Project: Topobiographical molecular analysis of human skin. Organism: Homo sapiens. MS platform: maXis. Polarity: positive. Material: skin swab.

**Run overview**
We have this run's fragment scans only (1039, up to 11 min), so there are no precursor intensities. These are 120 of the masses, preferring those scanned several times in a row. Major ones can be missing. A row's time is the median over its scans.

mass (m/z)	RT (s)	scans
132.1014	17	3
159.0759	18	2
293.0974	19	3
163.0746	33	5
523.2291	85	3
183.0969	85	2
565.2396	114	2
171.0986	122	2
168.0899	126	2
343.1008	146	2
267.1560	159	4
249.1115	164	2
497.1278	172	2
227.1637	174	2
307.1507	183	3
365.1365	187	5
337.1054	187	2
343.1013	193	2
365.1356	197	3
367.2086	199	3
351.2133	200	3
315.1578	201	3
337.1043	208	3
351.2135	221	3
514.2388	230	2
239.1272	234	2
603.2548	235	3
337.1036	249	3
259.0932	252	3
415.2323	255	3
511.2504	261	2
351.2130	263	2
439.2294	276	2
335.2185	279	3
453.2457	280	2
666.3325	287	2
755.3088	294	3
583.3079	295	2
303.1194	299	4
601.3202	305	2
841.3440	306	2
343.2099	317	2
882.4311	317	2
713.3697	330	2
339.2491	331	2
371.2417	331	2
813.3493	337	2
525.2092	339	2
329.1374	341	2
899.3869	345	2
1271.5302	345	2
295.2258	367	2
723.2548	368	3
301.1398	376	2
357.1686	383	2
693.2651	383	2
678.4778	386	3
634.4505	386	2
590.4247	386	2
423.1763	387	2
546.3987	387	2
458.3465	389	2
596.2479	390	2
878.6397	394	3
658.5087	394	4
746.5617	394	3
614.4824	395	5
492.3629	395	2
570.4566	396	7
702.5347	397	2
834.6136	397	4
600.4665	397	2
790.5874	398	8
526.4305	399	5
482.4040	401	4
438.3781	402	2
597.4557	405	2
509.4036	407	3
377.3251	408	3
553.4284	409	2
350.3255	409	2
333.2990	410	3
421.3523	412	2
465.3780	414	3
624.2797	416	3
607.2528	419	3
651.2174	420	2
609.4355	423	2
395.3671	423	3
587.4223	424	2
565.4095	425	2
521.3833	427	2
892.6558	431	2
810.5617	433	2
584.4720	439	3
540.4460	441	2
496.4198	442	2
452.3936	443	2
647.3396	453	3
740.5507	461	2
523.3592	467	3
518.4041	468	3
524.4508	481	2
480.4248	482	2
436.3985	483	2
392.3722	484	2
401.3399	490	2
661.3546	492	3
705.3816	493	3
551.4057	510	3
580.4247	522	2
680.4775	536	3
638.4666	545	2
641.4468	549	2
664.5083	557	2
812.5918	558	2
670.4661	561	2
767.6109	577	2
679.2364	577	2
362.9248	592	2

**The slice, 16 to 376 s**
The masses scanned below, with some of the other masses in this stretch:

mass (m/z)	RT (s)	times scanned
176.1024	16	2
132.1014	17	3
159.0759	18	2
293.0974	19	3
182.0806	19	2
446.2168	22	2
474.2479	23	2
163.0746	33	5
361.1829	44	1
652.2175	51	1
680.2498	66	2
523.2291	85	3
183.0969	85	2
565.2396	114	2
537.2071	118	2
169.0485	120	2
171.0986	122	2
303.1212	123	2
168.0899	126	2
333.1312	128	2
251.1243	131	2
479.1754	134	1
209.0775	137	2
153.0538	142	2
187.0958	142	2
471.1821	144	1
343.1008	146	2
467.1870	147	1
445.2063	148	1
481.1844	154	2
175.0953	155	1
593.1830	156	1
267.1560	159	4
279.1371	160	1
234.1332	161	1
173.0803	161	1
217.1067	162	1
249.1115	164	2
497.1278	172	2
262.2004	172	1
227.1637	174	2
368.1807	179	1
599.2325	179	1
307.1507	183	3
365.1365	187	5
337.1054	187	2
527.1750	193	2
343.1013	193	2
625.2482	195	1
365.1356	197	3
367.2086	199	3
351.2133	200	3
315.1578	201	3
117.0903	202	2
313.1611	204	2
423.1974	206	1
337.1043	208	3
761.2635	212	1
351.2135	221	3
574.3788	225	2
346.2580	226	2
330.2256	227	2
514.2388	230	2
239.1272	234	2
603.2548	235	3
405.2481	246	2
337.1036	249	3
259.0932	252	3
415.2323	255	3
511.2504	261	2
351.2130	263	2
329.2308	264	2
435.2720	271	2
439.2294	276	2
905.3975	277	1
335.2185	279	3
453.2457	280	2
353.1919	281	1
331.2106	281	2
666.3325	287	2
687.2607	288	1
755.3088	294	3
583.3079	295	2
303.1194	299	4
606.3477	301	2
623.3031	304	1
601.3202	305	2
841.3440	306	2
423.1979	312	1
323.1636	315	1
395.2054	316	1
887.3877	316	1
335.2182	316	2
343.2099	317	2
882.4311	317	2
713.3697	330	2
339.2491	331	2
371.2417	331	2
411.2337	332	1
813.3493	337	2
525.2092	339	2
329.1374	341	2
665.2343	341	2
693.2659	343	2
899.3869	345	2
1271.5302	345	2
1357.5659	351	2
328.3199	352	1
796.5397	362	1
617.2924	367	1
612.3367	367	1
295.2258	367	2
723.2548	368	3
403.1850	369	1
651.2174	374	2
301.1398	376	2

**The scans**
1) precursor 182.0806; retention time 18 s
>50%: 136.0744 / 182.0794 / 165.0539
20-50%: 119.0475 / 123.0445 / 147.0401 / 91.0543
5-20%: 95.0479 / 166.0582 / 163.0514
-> [M+H]+ of C9H11NO3, probably Tyrosine, NC(Cc1ccc(O)cc1)C(=O)O. (p = 0.89). Class: Carboxylic acids and derivatives.
Peak assignments: 91.0543: C7H7+ benzyl/tropylium | 95.0479: C6H7O+ (piece *c1ccc(O)cc1) | 119.0475: C8H7O+ (CH5NO2 lost) | 123.0445: C7H7O2+ (C2H5NO lost) | 136.0744: C8H10NO+ tyrosine immonium | 165.0539: C9H9O3+ (NH3 lost) | 182.0794: C9H12NO3+ precursor
Chance of each structure for C9H11NO3 [M+H]+: Tyrosine, NC(Cc1ccc(O)cc1)C(=O)O 0.89 | other 0.11

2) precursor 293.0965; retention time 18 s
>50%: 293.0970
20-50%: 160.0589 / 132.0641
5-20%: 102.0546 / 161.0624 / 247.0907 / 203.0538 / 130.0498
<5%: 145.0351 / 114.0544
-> [M+H]+ of C10H16N2O8; best candidate, uncertain: EDTA, O=C(O)CN(CCN(CC(=O)O)CC(=O)O)CC(=O)O. (p = 0.61).
Peak assignments: 102.0546: C4H8NO2+ | 114.0544: C5H8NO2+ | 130.0498: C5H8NO3+ | 132.0641: C5H10NO3+ | 160.0589: C6H10NO4+ | 203.0538: C8H11O6+ (C2H6N2O2 lost) | 247.0907: C9H15N2O6+ (CH2O2 lost) | 293.0970: C10H17N2O8+ precursor
Chance of each structure for C10H16N2O8 [M+H]+: EDTA, O=C(O)CN(CCN(CC(=O)O)CC(=O)O)CC(=O)O 0.61 | O=COCN(CCN(CC(=O)O)CC(=O)O)COC=O 0.06 | other 0.33

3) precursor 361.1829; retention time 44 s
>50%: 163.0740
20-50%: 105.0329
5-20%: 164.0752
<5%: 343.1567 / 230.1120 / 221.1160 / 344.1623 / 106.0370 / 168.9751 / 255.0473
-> Best ion formula, uncertain: C20H26NO5+. The selected precursor is its M+1 isotope peak. (p = 0.77)

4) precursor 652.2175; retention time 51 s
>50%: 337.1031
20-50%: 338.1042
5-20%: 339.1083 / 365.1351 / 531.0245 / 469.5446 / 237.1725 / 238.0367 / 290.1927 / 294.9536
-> Best ion formula, uncertain: C36H36NaO10+. The selected precursor is its M+1 isotope peak. (p = 0.65)

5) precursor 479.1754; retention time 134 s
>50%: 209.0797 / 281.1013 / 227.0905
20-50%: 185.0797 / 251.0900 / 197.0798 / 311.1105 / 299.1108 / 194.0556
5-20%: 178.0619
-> Likely Kelampayoside A, COc1cc(OC2OC(COC3OCC(O)(CO)C3O)C(O)C(O)C2O)cc(OC)c1OC or a close isomer (C20H30O13, [M+H]+). (p = 0.88).
Peak assignments: 185.0797: C9H13O4+ | 197.0798: C10H13O4+ | 209.0797: C11H13O4+ | 227.0905: C11H15O5+ | 251.0900: C13H15O5+ | 281.1013: C14H17O6+ | 299.1108: C14H19O7+ | 311.1105: C15H19O7+
Chance of each structure for C20H30O13 [M+H]+: Kelampayoside A, COc1cc(OC2OC(COC3OCC(O)(CO)C3O)C(O)C(O)C2O)cc(OC)c1OC 0.24 | COc1cc(OC2OC(COC3OCC(O)C(O)C3O)C(O)C(O)C2O)cc(OC)c1OC 0.03 | other 0.73

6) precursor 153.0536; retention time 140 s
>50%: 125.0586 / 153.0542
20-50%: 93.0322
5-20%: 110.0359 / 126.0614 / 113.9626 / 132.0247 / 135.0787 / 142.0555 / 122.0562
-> Best ion formula, uncertain: C8H9O3+. (p = 0.88).
Peak assignments: 93.0322: C6H5O+ (C2H4O2 lost) | 125.0586: C7H9O2+ (CO lost) | 153.0542: C8H9O3+ precursor

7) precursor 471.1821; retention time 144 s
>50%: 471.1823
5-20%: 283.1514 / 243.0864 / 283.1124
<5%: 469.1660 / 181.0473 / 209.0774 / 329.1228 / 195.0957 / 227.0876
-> Best ion formula, uncertain: C20H32NaO11+. The call may need more than this one scan. (p = 0.68).
Peak assignments: 195.0957: C9H16NaO3+ | 243.0864: C11H15O6+ | 283.1124: C12H20NaO6+ | 329.1228: C15H21O8+ | 471.1823: C20H32NaO11+ precursor
Chance of each structure for C20H32O11 [M+Na]+: COc1cc(OC(CO)COC2OC(CO)C(O)C(O)C2O)c(OC)cc1CCCO 0.14 | COc1cc(CCCO)cc(OC)c1OC(CO)COC1OC(CO)C(O)C(O)C1O (in silico) 0.10 | other 0.76

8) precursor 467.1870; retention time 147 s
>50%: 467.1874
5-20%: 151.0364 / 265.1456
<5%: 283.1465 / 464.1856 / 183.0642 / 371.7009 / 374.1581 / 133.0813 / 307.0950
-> Composition C21H32NaO10+; not identified further. This ion alone may not settle the call.

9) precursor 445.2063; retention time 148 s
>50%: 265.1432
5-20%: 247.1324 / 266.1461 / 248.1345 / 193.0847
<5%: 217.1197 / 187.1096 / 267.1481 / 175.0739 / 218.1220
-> [M+H]+ of C21H32O10; a weak lead is dihydrophaseic acid 4-O-glucoside, CC(C=CC1(O)C2(C)COC1(C)CC(OC1OC(CO)C(O)C(O)C1O)C2)=CC(=O)O or something close to it. (p = 0.70). Class: Prenol lipids.
Peak assignments: 187.1096: C13H15O+ | 193.0847: C11H13O3+ | 217.1197: C14H17O2+ | 247.1324: C15H19O3+ | 265.1432: C15H21O4+

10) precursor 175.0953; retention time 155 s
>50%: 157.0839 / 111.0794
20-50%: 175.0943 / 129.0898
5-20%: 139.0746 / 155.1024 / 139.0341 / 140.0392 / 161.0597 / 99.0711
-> Likely formula C8H14O4 ([M+H]+, ion C8H15O4+). (p = 0.77).
Peak assignments: 111.0794: C7H11O+ (CH2O2 + H2O lost) | 129.0898: C7H13O2+ (CH2O2 lost) | 139.0746: C8H11O2+ (2 H2O lost) | 157.0839: C8H13O3+ (H2O lost) | 175.0943: C8H15O4+ precursor

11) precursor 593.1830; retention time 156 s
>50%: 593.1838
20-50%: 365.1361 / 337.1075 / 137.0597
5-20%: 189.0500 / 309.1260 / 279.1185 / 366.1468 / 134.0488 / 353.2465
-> Likely formula C26H34O14 ([M+Na]+, ion C26H34NaO14+). This ion alone may not settle the call. (p = 0.82).
Peak assignments: 137.0597: C8H9O2+ | 189.0500: C9H10NaO3+ | 593.1838: C26H34NaO14+ precursor

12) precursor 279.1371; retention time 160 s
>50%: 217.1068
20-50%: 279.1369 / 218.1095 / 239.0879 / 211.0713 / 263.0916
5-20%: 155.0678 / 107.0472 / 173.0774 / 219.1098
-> Composition C19H19O2+; not identified further. This scan alone may not settle the call. Much of the strong signal is not assigned to this ion.

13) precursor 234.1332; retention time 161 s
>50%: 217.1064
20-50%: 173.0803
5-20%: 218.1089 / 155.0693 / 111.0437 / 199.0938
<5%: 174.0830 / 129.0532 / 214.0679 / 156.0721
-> [M+NH4]+ of C10H16O5, probably Lactone G (AA-DEG), O=C1CCCCC(=O)OCCOCCO1. (p = 0.84).
Peak assignments: 111.0437: C6H7O2+ | 155.0693: C8H11O3+ | 173.0803: C8H13O4+ (C2H7NO lost) | 199.0938: C10H15O4+ (H2O + NH3 lost) | 217.1064: C10H17O5+ (NH3 lost)
Chance of each structure for C10H16O5 [M+NH4]+: Lactone G (AA-DEG), O=C1CCCCC(=O)OCCOCCO1 0.84 | other 0.16

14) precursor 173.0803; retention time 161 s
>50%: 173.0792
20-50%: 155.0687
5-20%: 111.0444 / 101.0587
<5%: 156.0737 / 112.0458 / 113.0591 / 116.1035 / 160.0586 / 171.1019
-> Best ion formula, uncertain: C8H13O4+. This scan alone may not settle the call. (p = 0.76).
Peak assignments: 101.0587: C5H9O2+ (C3H4O2 lost) | 111.0444: C6H7O2+ (C2H6O2 lost) | 113.0591: C6H9O2+ (C2H4O2 lost) | 155.0687: C8H11O3+ (H2O lost) | 173.0792: C8H13O4+ precursor
Chance of each structure for C8H12O4 [M+H]+: 1,4,9-trioxaspiro[4.6]undecan-8-one, O=C1CCC2(CCO1)OCCO2 0.14 | 7-hydroxy-1,4-dioxaspiro[4.5]decan-8-one, O=C1CCC2(CC1O)OCCO2 0.03 | other 0.83

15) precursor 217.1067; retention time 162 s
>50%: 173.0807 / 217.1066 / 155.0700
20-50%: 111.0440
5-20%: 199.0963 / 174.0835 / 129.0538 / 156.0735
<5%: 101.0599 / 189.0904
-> Comes out with scan 13, and the two masses fit one molecule, C10H16O5, as [M+NH4]+ there and [M+H]+ here. [M+H]+ of C10H16O5; best candidate, uncertain: Lactone G (AA-DEG), O=C1CCCCC(=O)OCCOCCO1. This scan alone may not settle the call. (p = 0.54).
Peak assignments: 111.0440: C6H7O2+ | 129.0538: C6H9O3+ (C4H8O2 lost) | 155.0700: C8H11O3+ (C2H6O2 lost) | 173.0807: C8H13O4+ (C2H4O lost) | 199.0963: C10H15O4+ (H2O lost) | 217.1066: C10H17O5+ precursor
Chance of each structure for C10H16O5 [M+H]+: Lactone G (AA-DEG), O=C1CCCCC(=O)OCCOCCO1 0.54 | other 0.46

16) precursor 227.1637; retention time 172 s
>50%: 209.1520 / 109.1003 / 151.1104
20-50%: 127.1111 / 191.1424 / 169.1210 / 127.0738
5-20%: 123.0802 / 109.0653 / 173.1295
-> Likely formula C13H22O3 ([M+H]+, ion C13H23O3+). (p = 0.88).
Peak assignments: 109.0653: C7H9O+ | 109.1003: C8H13+ | 123.0802: C8H11O+ | 127.0738: C7H11O2+ | 127.1111: C8H15O+ | 151.1104: C10H15O+ (C3H8O2 lost) | 169.1210: C10H17O2+ (C3H6O lost) | 173.1295: C13H17+ (3 H2O lost) | 191.1424: C13H19O+ (2 H2O lost) | 209.1520: C13H21O2+ (H2O lost)
Chance of each structure for C13H22O3 [M+H]+: 6,6-dimethyl-2,5,10-undecanetrione, CC(=O)CCCC(C)(C)C(=O)CCC(C)=O 0.19 | other 0.81

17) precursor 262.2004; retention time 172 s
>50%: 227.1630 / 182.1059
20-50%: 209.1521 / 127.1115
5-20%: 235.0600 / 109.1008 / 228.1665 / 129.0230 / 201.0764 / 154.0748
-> Likely formula C13H24O4 ([M+NH4]+, ion C13H28NO4+). This scan alone may not settle the call. (p = 0.90).
Peak assignments: 109.1008: C8H13+ | 127.1115: C8H15O+ | 209.1521: C13H21O2+ (2 H2O + NH3 lost) | 227.1630: C13H23O3+ (H2O + NH3 lost)

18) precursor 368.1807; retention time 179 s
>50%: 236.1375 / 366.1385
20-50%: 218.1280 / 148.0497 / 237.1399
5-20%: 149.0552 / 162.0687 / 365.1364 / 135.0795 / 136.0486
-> Likely formula C17H25N3O6 ([M+H]+, ion C17H26N3O6+). This scan alone may not settle the call. (p = 0.85).
Peak assignments: 135.0795: C9H11O+ | 136.0486: C6H6N3O+ | 148.0497: C7H6N3O+ | 149.0552: C4H9N2O4+ | 218.1280: C12H16N3O+ | 236.1375: C12H18N3O2+
Chance of each structure for C17H25N3O6 [M+H]+: CCCCCC(O)c1cnc2ccn(C3OC(CO)C(O)C3O)c(=O)n12 (in silico) 0.12 | other 0.88

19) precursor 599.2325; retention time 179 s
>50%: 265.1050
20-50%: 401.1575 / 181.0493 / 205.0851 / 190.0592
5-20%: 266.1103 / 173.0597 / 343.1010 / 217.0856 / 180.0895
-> Best ion formula, uncertain: C28H39O14+. (p = 0.84).
Peak assignments: 173.0597: C11H9O2+ | 181.0493: C9H9O4+ | 205.0851: C12H13O3+ | 217.0856: C13H13O3+ | 265.1050: C14H17O5+ | 343.1010: C15H19O9+ | 401.1575: C22H25O7+
Chance of each structure for C28H38O14 [M+H]+: COc1cc(C2OC(c3cc(OC)c(OC4OC(CO)C(O)C(O)C4O)c(OC)c3)C(CO)C2CO)cc(OC)c1O 0.18 | ligraminol B, COc1cc(C2OC(c3cc(OC)c(O)c(OC)c3)C(COC3OC(CO)C(O)C(O)C3O)C2CO)cc(OC)c1O 0.11 | other 0.71

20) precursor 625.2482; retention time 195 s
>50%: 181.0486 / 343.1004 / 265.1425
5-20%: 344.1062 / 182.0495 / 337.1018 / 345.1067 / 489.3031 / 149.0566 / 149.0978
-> Best ion formula, uncertain: C30H41O14+. (p = 0.79).
Peak assignments: 181.0486: C9H9O4+ | 265.1425: C15H21O4+ | 343.1004: C15H19O9+
Chance of each structure for C30H40O14 [M+H]+: COc1cc(C(=O)OCC2OC(OC3CC4(C)COC(C)(C3)C4(O)C=CC(C)=CC(=O)O)C(O)C(O)C2O)cc(OC)c1O 0.29 | other 0.71

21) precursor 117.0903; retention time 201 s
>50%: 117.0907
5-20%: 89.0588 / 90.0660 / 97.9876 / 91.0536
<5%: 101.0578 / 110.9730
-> Best ion formula, uncertain: C6H13O2+. (p = 0.65).
Peak assignments: 89.0588: C4H9O2+ (C2H4 lost) | 101.0578: C5H9O2+ (CH4 lost) | 117.0907: C6H13O2+ precursor
Chance of each structure for C6H12O2 [M+H]+: Ethyl isobutyrate, CCOC(=O)C(C)C 0.08 | 2-Methylvaleric Acid, CCCC(C)C(=O)O 0.05 | 2,2-dimethylbutyric acid, CCC(C)(C)C(=O)O 0.04 | Butyl acetate, CCCCOC(C)=O 0.04 | other 0.79

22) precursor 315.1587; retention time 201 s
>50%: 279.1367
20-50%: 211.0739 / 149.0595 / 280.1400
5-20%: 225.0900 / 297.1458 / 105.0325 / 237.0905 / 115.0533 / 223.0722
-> Likely formula C19H22O4 ([M+H]+, ion C19H23O4+). (p = 0.84).
Peak assignments: 105.0325: C7H5O+ | 115.0533: C9H7+ | 149.0595: C9H9O2+ | 211.0739: C14H11O2+ | 225.0900: C15H13O2+ (C4H10O2 lost) | 237.0905: C16H13O2+ | 279.1367: C19H19O2+ (2 H2O lost) | 297.1458: C19H21O3+ (H2O lost)

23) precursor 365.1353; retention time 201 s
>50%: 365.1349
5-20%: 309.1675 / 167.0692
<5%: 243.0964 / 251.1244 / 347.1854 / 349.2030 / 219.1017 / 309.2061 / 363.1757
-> Composition C20H22NaO5+; not identified further. This ion alone may not settle the call.

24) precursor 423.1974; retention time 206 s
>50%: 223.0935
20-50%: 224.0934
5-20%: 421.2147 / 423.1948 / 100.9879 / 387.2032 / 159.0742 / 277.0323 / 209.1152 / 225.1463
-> Best ion formula, uncertain: C20H32NaO8+. This scan alone may not settle the call. (p = 0.67).
Peak assignments: 100.9879: C3HO4+ | 387.2032: C19H31O8+ (CHNa lost) | 423.1948: C20H32NaO8+ precursor

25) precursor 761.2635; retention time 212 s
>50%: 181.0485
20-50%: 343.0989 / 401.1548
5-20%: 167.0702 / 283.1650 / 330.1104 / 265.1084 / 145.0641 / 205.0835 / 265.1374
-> Likely formula C37H44O17 ([M+H]+, ion C37H45O17+). This scan alone may not settle the call. (p = 0.83).
Peak assignments: 145.0641: C10H9O+ | 167.0702: C9H11O3+ | 181.0485: C9H9O4+ | 205.0835: C12H13O3+ | 265.1084: C14H17O5+ | 283.1650: C19H23O2+ | 343.0989: C15H19O9+
Chance of each structure for C37H44O17 [M+H]+: COc1cc(C(=O)OCC2OC(Oc3c(OC)cc(C4OCC5C(c6cc(OC)c(O)c(OC)c6)OCC45)cc3OC)C(O)C(O)C2O)cc(OC)c1O (in silico) 0.17 | other 0.83

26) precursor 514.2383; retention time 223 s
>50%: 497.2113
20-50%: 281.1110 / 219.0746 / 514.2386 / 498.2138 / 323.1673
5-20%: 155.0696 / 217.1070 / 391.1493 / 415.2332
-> Likely formula C23H32N2O10 ([M+NH4]+, ion C23H36N3O10+). (p = 0.79).
Peak assignments: 155.0696: C8H11O3+ | 217.1070: C10H17O5+ | 219.0746: C11H11N2O3+ | 281.1110: C13H17N2O5+ | 323.1673: C14H27O8+ | 415.2332: C21H35O8+ (C2HN3O2 lost) | 497.2113: C23H33N2O10+ (NH3 lost) | 514.2386: C23H36N3O10+ precursor

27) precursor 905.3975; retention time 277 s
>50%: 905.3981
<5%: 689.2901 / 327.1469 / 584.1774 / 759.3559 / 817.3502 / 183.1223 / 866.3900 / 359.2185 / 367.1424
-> Likely formula C40H66O21 ([M+Na]+, ion C40H66NaO21+). This ion alone may not settle the call. (p = 0.76)

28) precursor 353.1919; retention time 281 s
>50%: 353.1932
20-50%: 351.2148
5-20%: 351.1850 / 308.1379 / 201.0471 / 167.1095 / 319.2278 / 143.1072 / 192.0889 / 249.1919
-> Best ion formula, uncertain: C17H30NaO6+. This ion alone may not settle the call.

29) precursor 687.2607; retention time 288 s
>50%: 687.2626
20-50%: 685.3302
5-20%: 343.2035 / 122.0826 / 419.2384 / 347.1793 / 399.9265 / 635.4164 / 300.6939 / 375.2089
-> Composition C30H48KO15+; not identified further. This ion alone may not settle the call.

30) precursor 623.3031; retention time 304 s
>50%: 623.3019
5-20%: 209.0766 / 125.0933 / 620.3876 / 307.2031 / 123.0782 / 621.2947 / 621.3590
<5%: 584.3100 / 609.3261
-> [M+Na]+ of C30H48O12; a weak lead is (AA-BD)3 cyclic, O=C1CCCCC(=O)OCCCCOC(=O)CCCCC(=O)OCCCCOC(=O)CCCCC(=O)OCCCCO1 or something close to it. This ion alone may not settle the call. (p = 0.62).
Peak assignments: 125.0933: C6H14NaO+ | 209.0766: C9H14NaO4+ | 623.3019: C30H48NaO12+ precursor

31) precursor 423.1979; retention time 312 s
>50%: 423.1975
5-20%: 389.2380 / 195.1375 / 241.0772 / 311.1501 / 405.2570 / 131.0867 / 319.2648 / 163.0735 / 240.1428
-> Best ion formula, uncertain: C20H32NaO8+. This ion alone may not settle the call.

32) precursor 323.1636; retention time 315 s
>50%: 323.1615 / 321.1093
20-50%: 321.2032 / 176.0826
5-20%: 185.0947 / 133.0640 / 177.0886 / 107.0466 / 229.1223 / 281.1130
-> Composition C21H23O3+; not identified further. This scan alone may not settle the call. (p = 0.91).
Peak assignments: 133.0640: C9H9O+ | 177.0886: C11H13O2+ | 185.0947: C13H13O+ | 229.1223: C15H17O2+ (C6H6O lost) | 281.1130: C18H17O3+ (C3H6 lost) | 323.1615: C21H23O3+ precursor

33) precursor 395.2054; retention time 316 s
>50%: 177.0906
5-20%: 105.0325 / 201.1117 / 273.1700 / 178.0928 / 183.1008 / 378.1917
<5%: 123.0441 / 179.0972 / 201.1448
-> Best ion formula, uncertain: C21H31O7+. (p = 0.69).
Peak assignments: 105.0325: C7H5O+ | 123.0441: C7H7O2+ | 177.0906: C11H13O2+ | 183.1008: C10H15O3+ | 201.1117: C10H17O4+ | 273.1700: C14H25O5+

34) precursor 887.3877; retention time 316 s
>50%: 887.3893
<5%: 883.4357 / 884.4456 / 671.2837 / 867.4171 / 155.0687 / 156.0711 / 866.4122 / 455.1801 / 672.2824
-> Composition C40H64NaO20+; not identified further. This ion alone may not settle the call.

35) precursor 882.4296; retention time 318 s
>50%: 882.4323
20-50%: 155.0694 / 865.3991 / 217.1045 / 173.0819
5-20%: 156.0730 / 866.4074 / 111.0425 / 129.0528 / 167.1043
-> Composition C40H68NO20+; not identified further. This scan alone may not settle the call. (p = 0.92).
Peak assignments: 111.0425: C6H7O2+ | 129.0528: C6H9O3+ | 155.0694: C8H11O3+ | 167.1043: C10H15O2+ | 217.1045: C10H17O5+ | 865.3991: C40H65O20+ (NH3 lost) | 882.4323: C40H68NO20+ precursor

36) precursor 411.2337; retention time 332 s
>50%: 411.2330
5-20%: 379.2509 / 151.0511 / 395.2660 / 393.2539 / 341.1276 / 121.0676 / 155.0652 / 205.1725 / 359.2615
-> Composition C20H36NaO7+; not identified further. This ion alone may not settle the call.

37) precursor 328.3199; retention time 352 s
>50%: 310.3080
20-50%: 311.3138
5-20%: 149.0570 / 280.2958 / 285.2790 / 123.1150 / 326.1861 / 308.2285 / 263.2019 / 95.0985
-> Best ion formula, uncertain: C20H42NO2+. (p = 0.84).
Peak assignments: 123.1150: C9H15+ | 280.2958: C19H38N+ (CH4O2 lost) | 285.2790: C18H37O2+ (C2H5N lost) | 310.3080: C20H40NO+ (H2O lost)
Chance of each structure for C20H41NO2 [M+H]+: N,N-Dimethylsphingosine, CCCCCCCCCCCCCC=CC(O)C(CO)N(C)C 0.14 | other 0.86

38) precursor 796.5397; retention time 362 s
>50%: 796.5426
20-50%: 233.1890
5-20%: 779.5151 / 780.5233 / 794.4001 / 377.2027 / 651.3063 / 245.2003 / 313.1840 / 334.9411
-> Best ion formula, uncertain: C40H78NO14+. The call may need more than this one scan. (p = 0.54).
Peak assignments: 233.1890: C16H25O+ | 313.1840: C13H29O8+ | 779.5151: C40H75O14+ (NH3 lost) | 796.5426: C40H78NO14+ precursor

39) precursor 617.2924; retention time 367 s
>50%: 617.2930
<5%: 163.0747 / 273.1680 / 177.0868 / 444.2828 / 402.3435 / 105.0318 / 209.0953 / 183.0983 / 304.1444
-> Likely formula C31H46O11 ([M+Na]+, ion C31H46NaO11+). This ion alone may not settle the call. (p = 0.76).
Peak assignments: 163.0747: C10H11O2+ | 177.0868: C9H14NaO2+ | 183.0983: C8H16NaO3+ | 209.0953: C15H13O+ | 617.2930: C31H46NaO11+ precursor

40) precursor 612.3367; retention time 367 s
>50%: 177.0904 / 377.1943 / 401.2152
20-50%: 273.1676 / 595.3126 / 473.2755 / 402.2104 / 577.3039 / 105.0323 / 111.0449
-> Appears at about the same time as scan 39, and together they fit one molecule, C31H46O11, as [M+Na]+ there and [M+NH4]+ here. The ion is then C31H50NO11+.
Peak assignments: 105.0323: C7H5O+ | 111.0449: C6H7O2+ | 177.0904: C11H13O2+ | 273.1676: C14H25O5+ | 377.1943: C21H29O6+ | 401.2152: C20H33O8+ | 402.2104: C19H32NO8+ | 473.2755: C24H41O9+ | 577.3039: C31H45O10+ (H2O + NH3 lost) | 595.3126: C31H47O11+ (NH3 lost)

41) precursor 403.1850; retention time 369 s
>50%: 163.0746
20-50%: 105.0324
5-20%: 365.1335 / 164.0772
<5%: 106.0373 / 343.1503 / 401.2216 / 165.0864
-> Best ion formula, uncertain: C21H27N2O6+. (p = 0.73).
Peak assignments: 105.0324: C7H5O+ | 163.0746: C10H11O2+

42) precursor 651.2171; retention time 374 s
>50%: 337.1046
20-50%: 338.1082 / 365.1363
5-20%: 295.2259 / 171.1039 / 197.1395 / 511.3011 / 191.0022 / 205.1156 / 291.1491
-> [2M+Na]+ of C18H18O5, probably Diethylene glycol dibenzoate, O=C(OCCOCCOC(=O)c1ccccc1)c1ccccc1. This ion alone may not settle the call. (p = 0.73)

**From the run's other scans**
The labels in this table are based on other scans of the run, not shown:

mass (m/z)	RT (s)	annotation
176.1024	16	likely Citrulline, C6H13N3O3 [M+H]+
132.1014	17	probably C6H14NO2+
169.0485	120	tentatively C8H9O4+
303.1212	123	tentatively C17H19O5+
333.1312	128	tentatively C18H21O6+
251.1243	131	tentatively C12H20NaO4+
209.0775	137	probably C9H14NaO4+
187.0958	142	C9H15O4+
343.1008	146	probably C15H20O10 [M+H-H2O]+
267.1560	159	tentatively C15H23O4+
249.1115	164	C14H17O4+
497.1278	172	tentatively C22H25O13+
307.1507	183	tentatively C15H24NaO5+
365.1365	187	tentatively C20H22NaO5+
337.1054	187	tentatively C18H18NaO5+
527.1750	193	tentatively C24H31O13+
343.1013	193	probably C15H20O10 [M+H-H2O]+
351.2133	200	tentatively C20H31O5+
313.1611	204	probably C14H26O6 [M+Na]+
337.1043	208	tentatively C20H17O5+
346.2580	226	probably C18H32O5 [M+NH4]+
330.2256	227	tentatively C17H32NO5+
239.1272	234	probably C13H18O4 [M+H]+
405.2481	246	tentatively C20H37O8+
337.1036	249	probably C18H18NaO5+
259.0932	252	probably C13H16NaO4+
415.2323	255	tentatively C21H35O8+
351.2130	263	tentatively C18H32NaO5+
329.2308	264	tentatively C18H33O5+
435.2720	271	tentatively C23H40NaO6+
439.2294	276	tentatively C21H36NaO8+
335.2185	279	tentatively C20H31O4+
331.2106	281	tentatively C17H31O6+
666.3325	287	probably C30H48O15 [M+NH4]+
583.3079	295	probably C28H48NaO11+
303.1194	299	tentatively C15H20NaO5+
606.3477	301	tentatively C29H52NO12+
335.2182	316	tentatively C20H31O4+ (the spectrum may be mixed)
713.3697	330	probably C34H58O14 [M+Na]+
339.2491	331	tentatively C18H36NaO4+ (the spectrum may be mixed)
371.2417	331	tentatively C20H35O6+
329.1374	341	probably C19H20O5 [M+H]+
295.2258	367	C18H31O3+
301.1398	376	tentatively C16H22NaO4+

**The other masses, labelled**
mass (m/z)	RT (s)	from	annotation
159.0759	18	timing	probably [M+H-NH3]+ of the molecule that gives 176.1024 (likely Citrulline)
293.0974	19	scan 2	tentatively EDTA, C10H16N2O8 [M+H]+, usually a lab contaminant
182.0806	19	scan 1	likely Tyrosine, C9H11NO3 [M+H]+
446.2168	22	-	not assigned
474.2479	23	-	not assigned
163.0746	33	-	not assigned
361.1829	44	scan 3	perhaps an isotope peak of C20H26NO5+
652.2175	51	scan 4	perhaps an isotope peak of C36H36NaO10+
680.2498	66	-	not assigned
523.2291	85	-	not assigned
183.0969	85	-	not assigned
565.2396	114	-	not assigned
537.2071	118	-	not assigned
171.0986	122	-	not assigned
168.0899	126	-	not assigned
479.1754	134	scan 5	likely Kelampayoside A or an isomer, C20H30O13 [M+H]+
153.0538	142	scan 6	tentatively C8H9O3+
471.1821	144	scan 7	tentatively C20H32NaO11+
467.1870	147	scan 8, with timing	probably [M+Na]+ of the molecule that gives 445.2063 (tentatively dihydrophaseic acid 4-O-glucoside or an isomer)
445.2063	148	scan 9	tentatively dihydrophaseic acid 4-O-glucoside or an isomer, C21H32O10 [M+H]+
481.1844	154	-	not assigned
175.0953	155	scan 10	probably C8H14O4 [M+H]+
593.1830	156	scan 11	probably C26H34O14 [M+Na]+
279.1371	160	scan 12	probably C19H19O2+ (the spectrum may be mixed)
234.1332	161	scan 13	likely Lactone G (AA-DEG), C10H16O5 [M+NH4]+, usually a lab contaminant
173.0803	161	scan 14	tentatively C8H13O4+
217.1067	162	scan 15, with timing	probably [M+H]+ of the molecule that gives 234.1332 (likely Lactone G (AA-DEG)), usually a lab contaminant
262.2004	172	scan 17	probably C13H24O4 [M+NH4]+
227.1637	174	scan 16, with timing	probably [M+H-H2O]+ of the molecule that gives 262.2004 (C13H24O4)
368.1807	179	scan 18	probably C17H25N3O6 [M+H]+
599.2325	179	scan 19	tentatively C28H39O14+
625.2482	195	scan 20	tentatively C30H41O14+
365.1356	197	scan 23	probably C20H22NaO5+
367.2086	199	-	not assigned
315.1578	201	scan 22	probably C19H22O4 [M+H]+
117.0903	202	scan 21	tentatively C6H13O2+
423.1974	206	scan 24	tentatively C20H32NaO8+
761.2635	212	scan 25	probably C37H44O17 [M+H]+
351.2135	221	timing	probably [M+Na]+ of the molecule that gives 346.2580 (C18H32O5)
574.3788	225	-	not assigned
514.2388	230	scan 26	probably C23H32N2O10 [M+NH4]+
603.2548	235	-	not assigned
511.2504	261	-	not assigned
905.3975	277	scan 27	probably C40H66O21 [M+Na]+
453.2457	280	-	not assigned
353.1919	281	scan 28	tentatively C17H30NaO6+
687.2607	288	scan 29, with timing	probably [M+K]+ of the molecule that gives 666.3325 (C30H48O15)
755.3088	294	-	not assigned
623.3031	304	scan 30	tentatively (AA-BD)3 cyclic or an isomer, C30H48O12 [M+Na]+, usually a lab contaminant
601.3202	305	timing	probably [M+H]+ of the molecule that gives 623.3031 (tentatively (AA-BD)3 cyclic or an isomer), usually a lab contaminant
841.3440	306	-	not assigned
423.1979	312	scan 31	tentatively C20H32NaO8+
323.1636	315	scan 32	probably C21H23O3+
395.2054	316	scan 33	tentatively C21H31O7+
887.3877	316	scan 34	probably C40H64NaO20+
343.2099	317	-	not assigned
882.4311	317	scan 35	probably C40H68NO20+
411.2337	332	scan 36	probably C20H36NaO7+
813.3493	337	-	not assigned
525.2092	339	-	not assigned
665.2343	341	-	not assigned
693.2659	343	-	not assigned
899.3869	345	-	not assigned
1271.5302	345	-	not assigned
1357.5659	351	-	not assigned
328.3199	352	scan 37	tentatively C20H42NO2+
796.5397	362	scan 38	tentatively C40H78NO14+
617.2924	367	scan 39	probably C31H46O11 [M+Na]+
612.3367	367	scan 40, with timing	probably [M+NH4]+ of the molecule that gives 617.2924 (C31H46O11)
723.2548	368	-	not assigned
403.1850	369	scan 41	tentatively C21H27N2O6+
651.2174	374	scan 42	likely Diethylene glycol dibenzoate, C18H18O5 [2M+Na]+, usually a lab contaminant

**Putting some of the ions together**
- At 16 s, 2 masses probably come from one molecule, likely Citrulline (C6H13N3O3): 176.1024 [M+H]+ and 159.0759 [M+H-NH3]+.
- At 148 s, 2 masses probably come from one molecule, tentatively dihydrophaseic acid 4-O-glucoside or an isomer (C21H32O10): 445.2063 [M+H]+ and 467.1870 [M+Na]+.
- At 161 s, 2 masses probably come from one molecule, likely Lactone G (AA-DEG) (C10H16O5), usually a lab contaminant: 234.1332 [M+NH4]+ and 217.1067 [M+H]+.
- At 172 s, 2 masses probably come from one molecule, C13H24O4: 262.2004 [M+NH4]+ and 227.1637 [M+H-H2O]+.
- At 226 s, 2 masses probably come from one molecule, C18H32O5: 346.2580 [M+NH4]+ and 351.2135 [M+Na]+.
- At 287 s, 2 masses probably come from one molecule, C30H48O15: 666.3325 [M+NH4]+ and 687.2607 [M+K]+.
- At 304 s, 2 masses probably come from one molecule, tentatively (AA-BD)3 cyclic or an isomer (C30H48O12), usually a lab contaminant: 623.3031 [M+Na]+ and 601.3202 [M+H]+.
- At 367 s, 2 masses probably come from one molecule, C31H46O11: 617.2924 [M+Na]+ and 612.3367 [M+NH4]+.